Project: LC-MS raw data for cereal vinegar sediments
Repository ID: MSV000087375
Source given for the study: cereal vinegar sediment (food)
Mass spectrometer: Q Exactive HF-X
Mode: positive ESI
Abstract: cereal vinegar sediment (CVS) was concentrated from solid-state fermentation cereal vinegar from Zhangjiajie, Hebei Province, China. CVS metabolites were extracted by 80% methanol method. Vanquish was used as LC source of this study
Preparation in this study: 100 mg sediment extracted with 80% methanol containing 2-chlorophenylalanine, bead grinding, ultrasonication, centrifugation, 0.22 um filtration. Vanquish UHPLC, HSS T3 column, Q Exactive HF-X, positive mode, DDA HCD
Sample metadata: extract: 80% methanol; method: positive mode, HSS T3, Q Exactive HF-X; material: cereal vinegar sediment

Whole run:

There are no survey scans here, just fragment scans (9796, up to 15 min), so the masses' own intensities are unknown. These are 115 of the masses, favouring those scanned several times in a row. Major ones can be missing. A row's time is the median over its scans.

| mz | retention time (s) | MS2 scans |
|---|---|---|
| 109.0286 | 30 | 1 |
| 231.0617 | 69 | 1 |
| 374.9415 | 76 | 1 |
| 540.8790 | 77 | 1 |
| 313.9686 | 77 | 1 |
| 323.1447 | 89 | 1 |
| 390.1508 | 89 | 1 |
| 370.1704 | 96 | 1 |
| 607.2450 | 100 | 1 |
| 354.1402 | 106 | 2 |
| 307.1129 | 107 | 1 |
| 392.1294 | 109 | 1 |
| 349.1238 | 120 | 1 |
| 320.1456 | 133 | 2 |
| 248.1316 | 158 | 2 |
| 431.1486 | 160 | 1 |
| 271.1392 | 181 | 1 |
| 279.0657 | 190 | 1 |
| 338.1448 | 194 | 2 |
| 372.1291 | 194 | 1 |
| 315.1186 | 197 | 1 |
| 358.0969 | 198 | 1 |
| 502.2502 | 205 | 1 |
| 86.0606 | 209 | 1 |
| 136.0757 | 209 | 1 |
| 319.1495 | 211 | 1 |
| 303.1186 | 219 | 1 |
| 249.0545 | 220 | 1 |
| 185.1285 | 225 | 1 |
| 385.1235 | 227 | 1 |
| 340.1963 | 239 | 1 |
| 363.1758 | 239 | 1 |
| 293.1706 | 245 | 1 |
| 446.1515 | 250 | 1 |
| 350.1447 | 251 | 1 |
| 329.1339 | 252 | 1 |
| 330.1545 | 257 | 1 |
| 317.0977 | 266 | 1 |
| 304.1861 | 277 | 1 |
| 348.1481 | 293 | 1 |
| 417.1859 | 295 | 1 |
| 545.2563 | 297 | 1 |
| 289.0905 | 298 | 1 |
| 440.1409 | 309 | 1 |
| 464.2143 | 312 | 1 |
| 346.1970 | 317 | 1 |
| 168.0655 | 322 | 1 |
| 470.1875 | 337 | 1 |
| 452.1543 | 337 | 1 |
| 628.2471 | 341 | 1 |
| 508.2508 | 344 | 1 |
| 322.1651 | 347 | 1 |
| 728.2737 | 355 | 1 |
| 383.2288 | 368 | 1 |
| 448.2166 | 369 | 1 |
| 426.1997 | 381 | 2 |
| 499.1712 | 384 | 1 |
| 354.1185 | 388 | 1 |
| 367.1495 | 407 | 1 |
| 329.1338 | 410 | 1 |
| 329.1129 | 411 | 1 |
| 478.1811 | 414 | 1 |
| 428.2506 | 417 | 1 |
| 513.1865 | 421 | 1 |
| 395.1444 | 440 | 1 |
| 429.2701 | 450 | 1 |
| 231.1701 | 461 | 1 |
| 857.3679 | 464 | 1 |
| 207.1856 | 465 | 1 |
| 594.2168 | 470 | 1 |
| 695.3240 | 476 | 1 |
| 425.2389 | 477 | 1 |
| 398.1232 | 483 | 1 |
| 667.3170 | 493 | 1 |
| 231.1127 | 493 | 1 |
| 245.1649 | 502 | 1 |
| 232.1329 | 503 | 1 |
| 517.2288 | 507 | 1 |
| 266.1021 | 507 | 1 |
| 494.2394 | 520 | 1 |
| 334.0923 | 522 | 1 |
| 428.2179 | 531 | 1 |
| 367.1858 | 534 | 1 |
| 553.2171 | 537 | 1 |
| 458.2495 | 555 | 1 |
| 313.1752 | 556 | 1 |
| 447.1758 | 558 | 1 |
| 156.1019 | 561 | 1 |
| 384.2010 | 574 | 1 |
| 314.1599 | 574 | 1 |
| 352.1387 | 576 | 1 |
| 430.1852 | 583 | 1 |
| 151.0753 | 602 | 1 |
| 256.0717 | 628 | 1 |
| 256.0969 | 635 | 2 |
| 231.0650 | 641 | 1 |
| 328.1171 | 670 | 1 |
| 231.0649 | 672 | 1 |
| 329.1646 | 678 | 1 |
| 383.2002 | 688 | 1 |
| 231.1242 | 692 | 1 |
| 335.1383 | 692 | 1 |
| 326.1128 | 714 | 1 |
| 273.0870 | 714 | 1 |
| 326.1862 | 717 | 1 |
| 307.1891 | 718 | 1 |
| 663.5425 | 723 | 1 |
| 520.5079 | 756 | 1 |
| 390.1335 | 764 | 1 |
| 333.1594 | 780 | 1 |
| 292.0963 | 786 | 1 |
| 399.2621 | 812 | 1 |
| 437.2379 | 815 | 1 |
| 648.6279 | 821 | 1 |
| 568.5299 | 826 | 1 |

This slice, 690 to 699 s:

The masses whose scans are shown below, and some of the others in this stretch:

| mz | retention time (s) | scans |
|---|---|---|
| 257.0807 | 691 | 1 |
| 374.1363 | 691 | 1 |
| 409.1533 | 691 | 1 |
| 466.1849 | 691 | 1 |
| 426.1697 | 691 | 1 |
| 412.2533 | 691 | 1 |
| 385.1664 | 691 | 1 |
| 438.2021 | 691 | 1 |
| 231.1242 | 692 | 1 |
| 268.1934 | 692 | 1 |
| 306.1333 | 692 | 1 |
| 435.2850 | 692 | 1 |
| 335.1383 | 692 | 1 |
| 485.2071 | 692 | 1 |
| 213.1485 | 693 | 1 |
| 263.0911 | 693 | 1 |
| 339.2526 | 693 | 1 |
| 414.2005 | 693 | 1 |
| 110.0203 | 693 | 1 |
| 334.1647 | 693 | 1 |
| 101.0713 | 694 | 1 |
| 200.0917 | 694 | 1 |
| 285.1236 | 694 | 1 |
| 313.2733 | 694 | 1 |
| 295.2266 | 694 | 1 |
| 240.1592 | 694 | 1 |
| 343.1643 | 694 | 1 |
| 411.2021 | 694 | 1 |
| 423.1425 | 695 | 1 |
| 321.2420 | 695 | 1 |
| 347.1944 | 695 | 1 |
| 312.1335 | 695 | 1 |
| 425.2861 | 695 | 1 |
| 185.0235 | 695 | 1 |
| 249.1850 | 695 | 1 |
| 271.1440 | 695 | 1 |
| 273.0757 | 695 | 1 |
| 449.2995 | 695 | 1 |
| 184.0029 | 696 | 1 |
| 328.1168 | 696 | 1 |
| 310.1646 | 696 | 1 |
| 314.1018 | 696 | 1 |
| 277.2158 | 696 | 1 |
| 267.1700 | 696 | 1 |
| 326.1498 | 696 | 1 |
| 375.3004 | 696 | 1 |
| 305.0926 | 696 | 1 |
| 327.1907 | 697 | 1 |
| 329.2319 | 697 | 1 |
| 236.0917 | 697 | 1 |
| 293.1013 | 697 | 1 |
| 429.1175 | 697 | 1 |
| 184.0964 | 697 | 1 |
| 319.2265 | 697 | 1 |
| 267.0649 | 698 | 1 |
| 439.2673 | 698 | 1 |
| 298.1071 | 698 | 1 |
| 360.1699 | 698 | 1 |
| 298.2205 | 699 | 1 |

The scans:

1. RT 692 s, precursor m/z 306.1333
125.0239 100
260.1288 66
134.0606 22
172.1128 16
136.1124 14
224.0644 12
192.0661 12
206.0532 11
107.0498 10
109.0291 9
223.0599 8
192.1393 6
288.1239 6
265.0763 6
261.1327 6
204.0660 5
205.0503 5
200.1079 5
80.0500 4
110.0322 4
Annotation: Likely formula C16H19NO5 ([M+H]+, ion C16H20NO5+).
Peak formulas, by exact mass: m/z 80.0500 C5H6N+; m/z 107.0498 C7H7O+; m/z 109.0291 C6H5O2+; m/z 125.0239 C6H5O3+; m/z 134.0606 C8H8NO+; m/z 136.1124 C9H14N+; m/z 172.1128 C12H14N+; m/z 192.0661 C10H10NO3+; m/z 192.1393 C12H18NO+; m/z 200.1079 C13H14NO+; m/z 204.0660 C11H10NO3+; m/z 205.0503 C11H9O4+; m/z 260.1288 C15H18NO3+; m/z 288.1239 C16H18NO4+

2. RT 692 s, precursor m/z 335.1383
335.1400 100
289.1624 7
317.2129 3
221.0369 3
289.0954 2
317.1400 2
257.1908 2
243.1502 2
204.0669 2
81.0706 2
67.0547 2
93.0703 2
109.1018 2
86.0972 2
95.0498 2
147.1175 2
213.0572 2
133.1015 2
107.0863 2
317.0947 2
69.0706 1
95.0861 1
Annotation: Low-mass fragments fit 147.1175 C11H15+, 133.1015 C10H13+, 109.1018 C8H13+, 107.0863 C8H11+, 95.0861 C7H11+, 95.0498 C6H7O+, 93.0703 C7H9+, 86.0972 C5H12N+, 81.0706 C6H9+, 69.0706 C5H9+, 67.0547 C5H7+.

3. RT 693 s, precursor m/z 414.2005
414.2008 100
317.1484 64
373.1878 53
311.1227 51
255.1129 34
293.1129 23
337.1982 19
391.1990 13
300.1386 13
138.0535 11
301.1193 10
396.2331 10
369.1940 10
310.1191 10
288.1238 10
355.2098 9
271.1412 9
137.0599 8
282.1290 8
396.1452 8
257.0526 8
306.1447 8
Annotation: Unknown.

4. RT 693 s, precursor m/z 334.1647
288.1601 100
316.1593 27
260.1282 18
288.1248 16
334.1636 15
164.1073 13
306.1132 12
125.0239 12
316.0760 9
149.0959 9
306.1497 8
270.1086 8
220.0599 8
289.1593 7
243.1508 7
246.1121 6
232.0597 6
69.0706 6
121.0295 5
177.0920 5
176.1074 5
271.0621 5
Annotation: Likely formula C18H23NO5 ([M+H]+, ion C18H24NO5+).
Peak formulas, by exact mass: m/z 69.0706 C5H9+; m/z 121.0295 C7H5O2+; m/z 125.0239 C6H5O3+; m/z 149.0959 C10H13O+; m/z 164.1073 C10H14NO+; m/z 176.1074 C11H14NO+; m/z 177.0920 C11H13O2+; m/z 288.1248 C16H18NO4+; m/z 288.1601 C17H22NO3+; m/z 334.1636 C18H24NO5+ (precursor)

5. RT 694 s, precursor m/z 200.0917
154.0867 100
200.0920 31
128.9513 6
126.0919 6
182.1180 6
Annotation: The ion is C9H14NO4+.
Peak formulas, by exact mass: m/z 126.0919 C7H12NO+; m/z 154.0867 C8H12NO2+; m/z 200.0920 C9H14NO4+ (precursor)

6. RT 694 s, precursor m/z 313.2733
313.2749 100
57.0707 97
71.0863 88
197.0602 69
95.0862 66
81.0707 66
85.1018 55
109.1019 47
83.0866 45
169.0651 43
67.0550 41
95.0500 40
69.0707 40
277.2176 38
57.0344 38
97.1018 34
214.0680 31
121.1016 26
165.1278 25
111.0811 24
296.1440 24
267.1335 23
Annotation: The ion is C19H37O3+.
Peak formulas, by exact mass: m/z 57.0344 C3H5O+; m/z 57.0707 C4H9+; m/z 67.0550 C5H7+; m/z 69.0707 C5H9+; m/z 71.0863 C5H11+; m/z 81.0707 C6H9+; m/z 83.0866 C6H11+; m/z 85.1018 C6H13+; m/z 95.0500 C6H7O+; m/z 95.0862 C7H11+; m/z 97.1018 C7H13+; m/z 109.1019 C8H13+; m/z 111.0811 C7H11O+; m/z 121.1016 C9H13+; m/z 165.1278 C11H17O+; m/z 313.2749 C19H37O3+ (precursor)

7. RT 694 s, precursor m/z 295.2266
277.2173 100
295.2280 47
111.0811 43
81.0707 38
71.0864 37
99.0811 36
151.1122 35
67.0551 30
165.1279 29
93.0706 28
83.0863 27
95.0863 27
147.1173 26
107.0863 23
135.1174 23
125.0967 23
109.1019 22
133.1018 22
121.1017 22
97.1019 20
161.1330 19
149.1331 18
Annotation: The ion is C18H31O3+.
Peak formulas, by exact mass: m/z 67.0551 C5H7+; m/z 71.0864 C5H11+; m/z 81.0707 C6H9+; m/z 83.0863 C6H11+; m/z 93.0706 C7H9+; m/z 95.0863 C7H11+; m/z 97.1019 C7H13+; m/z 99.0811 C6H11O+; m/z 107.0863 C8H11+; m/z 109.1019 C8H13+; m/z 111.0811 C7H11O+; m/z 121.1017 C9H13+; m/z 125.0967 C8H13O+; m/z 133.1018 C10H13+; m/z 135.1174 C10H15+; m/z 147.1173 C11H15+; m/z 149.1331 C11H17+; m/z 151.1122 C10H15O+; m/z 161.1330 C12H17+; m/z 165.1279 C11H17O+; m/z 277.2173 C18H29O2+; m/z 295.2280 C18H31O3+ (precursor)

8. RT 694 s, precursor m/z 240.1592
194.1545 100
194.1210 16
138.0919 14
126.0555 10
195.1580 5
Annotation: Likely formula C13H21NO3 ([M+H]+, ion C13H22NO3+). Class: Carboxylic acids and derivatives.
Peak formulas, by exact mass: m/z 126.0555 C6H8NO2+; m/z 138.0919 C8H12NO+; m/z 194.1545 C12H20NO+

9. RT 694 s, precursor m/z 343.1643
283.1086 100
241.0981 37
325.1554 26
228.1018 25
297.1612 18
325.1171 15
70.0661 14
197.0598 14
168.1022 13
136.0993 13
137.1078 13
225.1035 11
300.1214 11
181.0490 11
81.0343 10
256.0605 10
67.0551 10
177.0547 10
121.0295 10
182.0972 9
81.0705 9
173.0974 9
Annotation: Best ion formula, uncertain: C19H23N2O4+.
Peak formulas, by exact mass: m/z 67.0551 C5H7+; m/z 70.0661 C4H8N+; m/z 81.0343 C5H5O+; m/z 81.0705 C6H9+; m/z 121.0295 C7H5O2+; m/z 136.0993 C8H12N2+•; m/z 137.1078 C8H13N2+; m/z 168.1022 C9H14NO2+; m/z 173.0974 C12H13O+; m/z 177.0547 C10H9O3+; m/z 182.0972 C13H12N+; m/z 197.0598 C13H9O2+; m/z 225.1035 C14H13N2O+; m/z 241.0981 C14H13N2O2+; m/z 283.1086 C16H15N2O3+; m/z 297.1612 C18H21N2O2+; m/z 325.1554 C19H21N2O3+

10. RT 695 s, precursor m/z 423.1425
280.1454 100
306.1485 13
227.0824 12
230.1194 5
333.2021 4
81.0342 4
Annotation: Tentative formulas, best first: C18H24N4O6P+ 0.10.

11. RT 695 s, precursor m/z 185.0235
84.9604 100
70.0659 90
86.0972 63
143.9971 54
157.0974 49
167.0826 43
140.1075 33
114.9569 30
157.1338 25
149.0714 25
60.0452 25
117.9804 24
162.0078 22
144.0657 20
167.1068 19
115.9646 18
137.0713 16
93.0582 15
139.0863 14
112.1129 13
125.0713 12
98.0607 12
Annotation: Low-mass fragments fit 60.0452 C2H6NO+.

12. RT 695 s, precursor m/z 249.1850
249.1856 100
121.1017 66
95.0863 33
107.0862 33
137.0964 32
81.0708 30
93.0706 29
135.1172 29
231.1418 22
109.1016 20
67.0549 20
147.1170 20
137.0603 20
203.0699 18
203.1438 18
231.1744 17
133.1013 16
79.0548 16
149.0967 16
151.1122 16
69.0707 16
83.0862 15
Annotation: The ion is C16H25O2+.
Peak formulas, by exact mass: m/z 67.0549 C5H7+; m/z 69.0707 C5H9+; m/z 79.0548 C6H7+; m/z 81.0708 C6H9+; m/z 83.0862 C6H11+; m/z 93.0706 C7H9+; m/z 95.0863 C7H11+; m/z 107.0862 C8H11+; m/z 109.1016 C8H13+; m/z 121.1017 C9H13+; m/z 133.1013 C10H13+; m/z 135.1172 C10H15+; m/z 137.0603 C8H9O2+; m/z 137.0964 C9H13O+; m/z 147.1170 C11H15+; m/z 149.0967 C10H13O+; m/z 151.1122 C10H15O+; m/z 203.1438 C14H19O+; m/z 231.1744 C16H23O+; m/z 249.1856 C16H25O2+ (precursor)

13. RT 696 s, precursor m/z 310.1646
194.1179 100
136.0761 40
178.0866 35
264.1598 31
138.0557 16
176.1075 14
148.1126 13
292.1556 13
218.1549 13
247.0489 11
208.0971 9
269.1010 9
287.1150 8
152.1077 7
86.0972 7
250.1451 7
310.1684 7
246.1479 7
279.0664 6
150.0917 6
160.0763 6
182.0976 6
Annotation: Best ion formula, uncertain: C16H24NO5+.
Peak formulas, by exact mass: m/z 86.0972 C5H12N+; m/z 136.0761 C8H10NO+; m/z 138.0557 C7H8NO2+; m/z 148.1126 C10H14N+; m/z 150.0917 C9H12NO+; m/z 152.1077 C9H14NO+; m/z 160.0763 C10H10NO+; m/z 176.1075 C11H14NO+; m/z 178.0866 C10H12NO2+; m/z 182.0976 C13H12N+; m/z 194.1179 C11H16NO2+; m/z 208.0971 C11H14NO3+; m/z 218.1549 C14H20NO+; m/z 250.1451 C14H20NO3+; m/z 264.1598 C15H22NO3+; m/z 292.1556 C16H22NO4+; m/z 310.1684 C16H24NO5+ (precursor)

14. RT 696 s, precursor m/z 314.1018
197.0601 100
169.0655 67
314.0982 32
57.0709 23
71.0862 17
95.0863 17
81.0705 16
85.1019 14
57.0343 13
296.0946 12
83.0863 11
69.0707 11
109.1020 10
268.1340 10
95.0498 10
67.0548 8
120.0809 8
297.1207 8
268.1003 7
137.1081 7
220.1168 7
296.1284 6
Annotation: The ion is C17H16NO5+.
Peak formulas, by exact mass: m/z 57.0343 C3H5O+; m/z 57.0709 C4H9+; m/z 67.0548 C5H7+; m/z 69.0707 C5H9+; m/z 81.0705 C6H9+; m/z 95.0498 C6H7O+; m/z 95.0863 C7H11+; m/z 120.0809 C8H10N+; m/z 169.0655 C12H9O+; m/z 197.0601 C13H9O2+

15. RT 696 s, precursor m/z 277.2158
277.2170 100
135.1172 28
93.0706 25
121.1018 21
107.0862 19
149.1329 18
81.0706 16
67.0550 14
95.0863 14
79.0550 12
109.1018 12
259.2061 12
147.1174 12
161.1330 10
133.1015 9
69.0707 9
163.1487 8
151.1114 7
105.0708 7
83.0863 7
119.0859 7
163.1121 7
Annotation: The ion is C18H29O2+.
Peak formulas, by exact mass: m/z 67.0550 C5H7+; m/z 69.0707 C5H9+; m/z 79.0550 C6H7+; m/z 81.0706 C6H9+; m/z 83.0863 C6H11+; m/z 93.0706 C7H9+; m/z 95.0863 C7H11+; m/z 105.0708 C8H9+; m/z 107.0862 C8H11+; m/z 109.1018 C8H13+; m/z 119.0859 C9H11+; m/z 121.1018 C9H13+; m/z 133.1015 C10H13+; m/z 135.1172 C10H15+; m/z 147.1174 C11H15+; m/z 149.1329 C11H17+; m/z 161.1330 C12H17+; m/z 163.1121 C11H15O+; m/z 163.1487 C12H19+; m/z 259.2061 C18H27O+; m/z 277.2170 C18H29O2+ (precursor)

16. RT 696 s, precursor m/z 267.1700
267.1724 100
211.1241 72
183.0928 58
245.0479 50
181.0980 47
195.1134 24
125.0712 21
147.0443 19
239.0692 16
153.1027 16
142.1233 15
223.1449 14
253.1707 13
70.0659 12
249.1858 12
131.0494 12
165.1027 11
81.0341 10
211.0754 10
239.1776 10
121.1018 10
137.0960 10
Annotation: Best ion formula, uncertain: C14H23N2O3+.
Peak formulas, by exact mass: m/z 70.0659 C4H8N+; m/z 81.0341 C5H5O+; m/z 121.1018 C9H13+; m/z 125.0712 C6H9N2O+; m/z 131.0494 C9H7O+; m/z 137.0960 C9H13O+; m/z 142.1233 C8H16NO+; m/z 153.1027 C8H13N2O+; m/z 165.1027 C9H13N2O+; m/z 181.0980 C9H13N2O2+; m/z 183.0928 C12H11N2+; m/z 195.1134 C10H15N2O2+; m/z 223.1449 C12H19N2O2+; m/z 267.1724 C14H23N2O3+ (precursor)

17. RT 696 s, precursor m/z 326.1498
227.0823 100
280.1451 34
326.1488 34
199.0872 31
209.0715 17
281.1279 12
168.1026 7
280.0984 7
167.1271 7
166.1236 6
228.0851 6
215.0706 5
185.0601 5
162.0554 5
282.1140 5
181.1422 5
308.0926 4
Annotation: Tentatively Cc1nc(C(=O)NC(C(=O)O)C(C)C)cc2c1[nH]c1ccccc12 (C18H19N3O3, [M+H]+).
Peak formulas, by exact mass: m/z 162.0554 C9H8NO2+; m/z 166.1236 C10H16NO+; m/z 168.1026 C9H14NO2+; m/z 185.0601 C12H9O2+; m/z 199.0872 C12H11N2O+; m/z 209.0715 C13H9N2O+; m/z 215.0706 C13H11O3+; m/z 227.0823 C13H11N2O2+; m/z 280.0984 C17H14NO3+; m/z 280.1451 C17H18N3O+; m/z 282.1140 C17H16NO3+; m/z 326.1488 C18H20N3O3+ (precursor)
Candidates for C18H19N3O3 [M+H]+, with the chance of each: Cc1nc(C(=O)NC(C(=O)O)C(C)C)cc2c1[nH]c1ccccc12: 56%; other: 44%

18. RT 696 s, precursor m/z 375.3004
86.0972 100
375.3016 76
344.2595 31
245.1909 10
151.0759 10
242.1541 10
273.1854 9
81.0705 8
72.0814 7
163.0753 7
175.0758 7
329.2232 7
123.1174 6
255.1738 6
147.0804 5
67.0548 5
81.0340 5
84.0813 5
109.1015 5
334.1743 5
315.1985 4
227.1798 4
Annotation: Tentative formulas, best first: C23H39N2O2+ 0.63. Top candidate: [M+H]+ of C23H38N2O2. Assuming C23H39N2O2+: fragment formulas: 344.2595 C22H34NO2+, 273.1854 C18H25O2+, 245.1909 C17H25O+, 227.1798 C17H23+, 175.0758 C11H11O2+, 163.0753 C10H11O2+, 151.0759 C9H11O2+, 147.0804 C10H11O+, 123.1174 C9H15+, 109.1015 C8H13+, 86.0972 C5H12N+, 84.0813 C5H10N+, 81.0705 C6H9+, 81.0340 C5H5O+, 72.0814 C4H10N+, 67.0548 C5H7+. Losses from the precursor: CH5N to 344.2595.

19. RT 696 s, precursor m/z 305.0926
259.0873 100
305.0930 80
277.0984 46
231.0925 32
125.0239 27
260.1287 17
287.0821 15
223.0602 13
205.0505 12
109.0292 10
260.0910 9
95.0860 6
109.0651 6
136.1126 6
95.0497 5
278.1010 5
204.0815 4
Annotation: Best ion formula, uncertain: C18H13N2O3+.
Peak formulas, by exact mass: m/z 95.0497 C6H7O+; m/z 109.0292 C6H5O2+; m/z 125.0239 C6H5O3+; m/z 204.0815 C15H10N+; m/z 231.0925 C16H11N2+; m/z 259.0873 C17H11N2O+; m/z 277.0984 C17H13N2O2+; m/z 287.0821 C18H11N2O2+; m/z 305.0930 C18H13N2O3+ (precursor)

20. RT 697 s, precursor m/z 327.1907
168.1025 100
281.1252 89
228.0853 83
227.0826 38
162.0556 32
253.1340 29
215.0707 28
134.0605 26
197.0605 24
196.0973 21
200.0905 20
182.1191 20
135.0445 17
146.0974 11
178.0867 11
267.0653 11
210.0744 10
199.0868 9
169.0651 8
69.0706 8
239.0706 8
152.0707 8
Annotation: Best ion formula, uncertain: C16H27N2O5+. A better scan would help confirm this.

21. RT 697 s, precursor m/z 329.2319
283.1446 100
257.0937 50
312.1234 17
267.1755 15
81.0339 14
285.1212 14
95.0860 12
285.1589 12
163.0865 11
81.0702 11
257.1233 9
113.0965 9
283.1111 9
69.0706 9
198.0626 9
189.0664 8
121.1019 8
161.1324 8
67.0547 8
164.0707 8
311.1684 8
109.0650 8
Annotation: Best ion formula, uncertain: C18H33O5+. A better scan would help confirm this. Much of the strong signal is not assigned to this ion.

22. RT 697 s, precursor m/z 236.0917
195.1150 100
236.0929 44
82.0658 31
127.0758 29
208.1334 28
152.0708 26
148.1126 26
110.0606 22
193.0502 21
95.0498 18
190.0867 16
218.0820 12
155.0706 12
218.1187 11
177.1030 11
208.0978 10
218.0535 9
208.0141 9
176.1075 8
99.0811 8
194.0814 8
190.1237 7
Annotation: Best ion formula, uncertain: C12H14NO4+.
Peak formulas, by exact mass: m/z 82.0658 C5H8N+; m/z 95.0498 C6H7O+; m/z 99.0811 C6H11O+; m/z 110.0606 C6H8NO+; m/z 127.0758 C7H11O2+; m/z 148.1126 C10H14N+; m/z 152.0708 C8H10NO2+; m/z 155.0706 C8H11O3+; m/z 190.0867 C11H12NO2+; m/z 193.0502 C10H9O4+; m/z 194.0814 C10H12NO3+; m/z 208.0978 C11H14NO3+; m/z 218.0820 C12H12NO3+; m/z 236.0929 C12H14NO4+ (precursor)

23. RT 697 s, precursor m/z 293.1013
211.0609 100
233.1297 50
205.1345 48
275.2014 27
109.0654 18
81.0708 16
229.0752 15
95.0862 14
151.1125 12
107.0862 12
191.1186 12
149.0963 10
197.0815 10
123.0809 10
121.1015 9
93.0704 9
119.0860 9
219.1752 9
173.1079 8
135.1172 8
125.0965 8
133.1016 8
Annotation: Low-mass fragments fit 173.1079 C11H13N2+, 151.1125 C10H15O+, 135.1172 C10H15+, 133.1016 C10H13+, 125.0965 C8H13O+, 123.0809 C8H11O+, 121.1015 C9H13+, 119.0860 C9H11+, 109.0654 C7H9O+, 107.0862 C8H11+, 95.0862 C7H11+, 93.0704 C7H9+, 81.0708 C6H9+.

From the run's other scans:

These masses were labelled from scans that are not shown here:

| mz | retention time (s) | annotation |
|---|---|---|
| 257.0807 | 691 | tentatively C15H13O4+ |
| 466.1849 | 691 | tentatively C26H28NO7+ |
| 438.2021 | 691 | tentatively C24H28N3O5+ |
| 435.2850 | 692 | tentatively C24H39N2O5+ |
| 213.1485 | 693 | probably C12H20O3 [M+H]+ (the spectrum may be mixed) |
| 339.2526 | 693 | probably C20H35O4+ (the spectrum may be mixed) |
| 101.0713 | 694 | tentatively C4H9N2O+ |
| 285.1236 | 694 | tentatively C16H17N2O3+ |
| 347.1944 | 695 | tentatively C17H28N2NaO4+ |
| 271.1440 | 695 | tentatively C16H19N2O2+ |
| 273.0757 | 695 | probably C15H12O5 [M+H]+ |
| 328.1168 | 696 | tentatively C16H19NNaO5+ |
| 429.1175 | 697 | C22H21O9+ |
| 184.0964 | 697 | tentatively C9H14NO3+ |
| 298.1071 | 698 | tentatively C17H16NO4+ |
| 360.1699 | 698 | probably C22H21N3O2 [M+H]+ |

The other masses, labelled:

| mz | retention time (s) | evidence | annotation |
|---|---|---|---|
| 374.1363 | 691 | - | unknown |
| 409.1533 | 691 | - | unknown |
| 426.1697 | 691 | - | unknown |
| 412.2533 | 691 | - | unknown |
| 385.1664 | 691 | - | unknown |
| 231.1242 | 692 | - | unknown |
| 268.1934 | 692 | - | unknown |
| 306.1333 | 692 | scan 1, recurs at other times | probably C16H19NO5 [M+H]+ (perhaps background, or a peak's tail) |
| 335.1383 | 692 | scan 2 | unknown |
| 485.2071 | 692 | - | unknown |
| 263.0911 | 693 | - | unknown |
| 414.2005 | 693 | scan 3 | unknown |
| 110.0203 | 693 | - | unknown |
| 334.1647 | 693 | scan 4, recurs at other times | probably C18H23NO5 [M+H]+ (perhaps background, or a peak's tail) |
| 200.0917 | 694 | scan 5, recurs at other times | C9H14NO4+ (perhaps background, or a peak's tail) |
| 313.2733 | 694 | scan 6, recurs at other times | C19H37O3+ (perhaps background, or a peak's tail) |
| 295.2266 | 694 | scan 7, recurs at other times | C18H31O3+ (perhaps background, or a peak's tail) |
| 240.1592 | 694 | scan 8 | probably C13H21NO3 [M+H]+ |
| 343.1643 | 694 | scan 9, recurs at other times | tentatively C19H23N2O4+ (perhaps background, or a peak's tail) |
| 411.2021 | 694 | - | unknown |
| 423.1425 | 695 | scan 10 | unknown |
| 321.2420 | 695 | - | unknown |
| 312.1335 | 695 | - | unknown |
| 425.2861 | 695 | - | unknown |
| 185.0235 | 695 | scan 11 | unknown |
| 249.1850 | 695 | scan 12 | C16H25O2+ |
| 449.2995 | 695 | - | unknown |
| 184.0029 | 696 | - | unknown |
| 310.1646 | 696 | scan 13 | tentatively C16H24NO5+ |
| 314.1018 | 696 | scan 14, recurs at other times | C17H16NO5+ (perhaps background, or a peak's tail) |
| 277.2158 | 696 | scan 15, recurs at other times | C18H29O2+ (perhaps background, or a peak's tail) |
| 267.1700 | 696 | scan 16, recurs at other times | tentatively C14H23N2O3+ (perhaps background, or a peak's tail) |
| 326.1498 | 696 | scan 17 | tentatively Cc1nc(C(=O)NC(C(=O)O)C(C)C)cc2c1[nH]c1ccccc12, C18H19N3O3 [M+H]+ |
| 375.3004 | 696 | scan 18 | unknown |
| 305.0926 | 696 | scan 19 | tentatively C18H13N2O3+ |
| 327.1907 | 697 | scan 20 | tentatively C16H27N2O5+ |
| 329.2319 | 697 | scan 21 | tentatively C18H33O5+ (the spectrum may be mixed) |
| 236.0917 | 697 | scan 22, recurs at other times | tentatively C12H14NO4+ (perhaps background, or a peak's tail) |
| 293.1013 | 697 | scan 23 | unknown |
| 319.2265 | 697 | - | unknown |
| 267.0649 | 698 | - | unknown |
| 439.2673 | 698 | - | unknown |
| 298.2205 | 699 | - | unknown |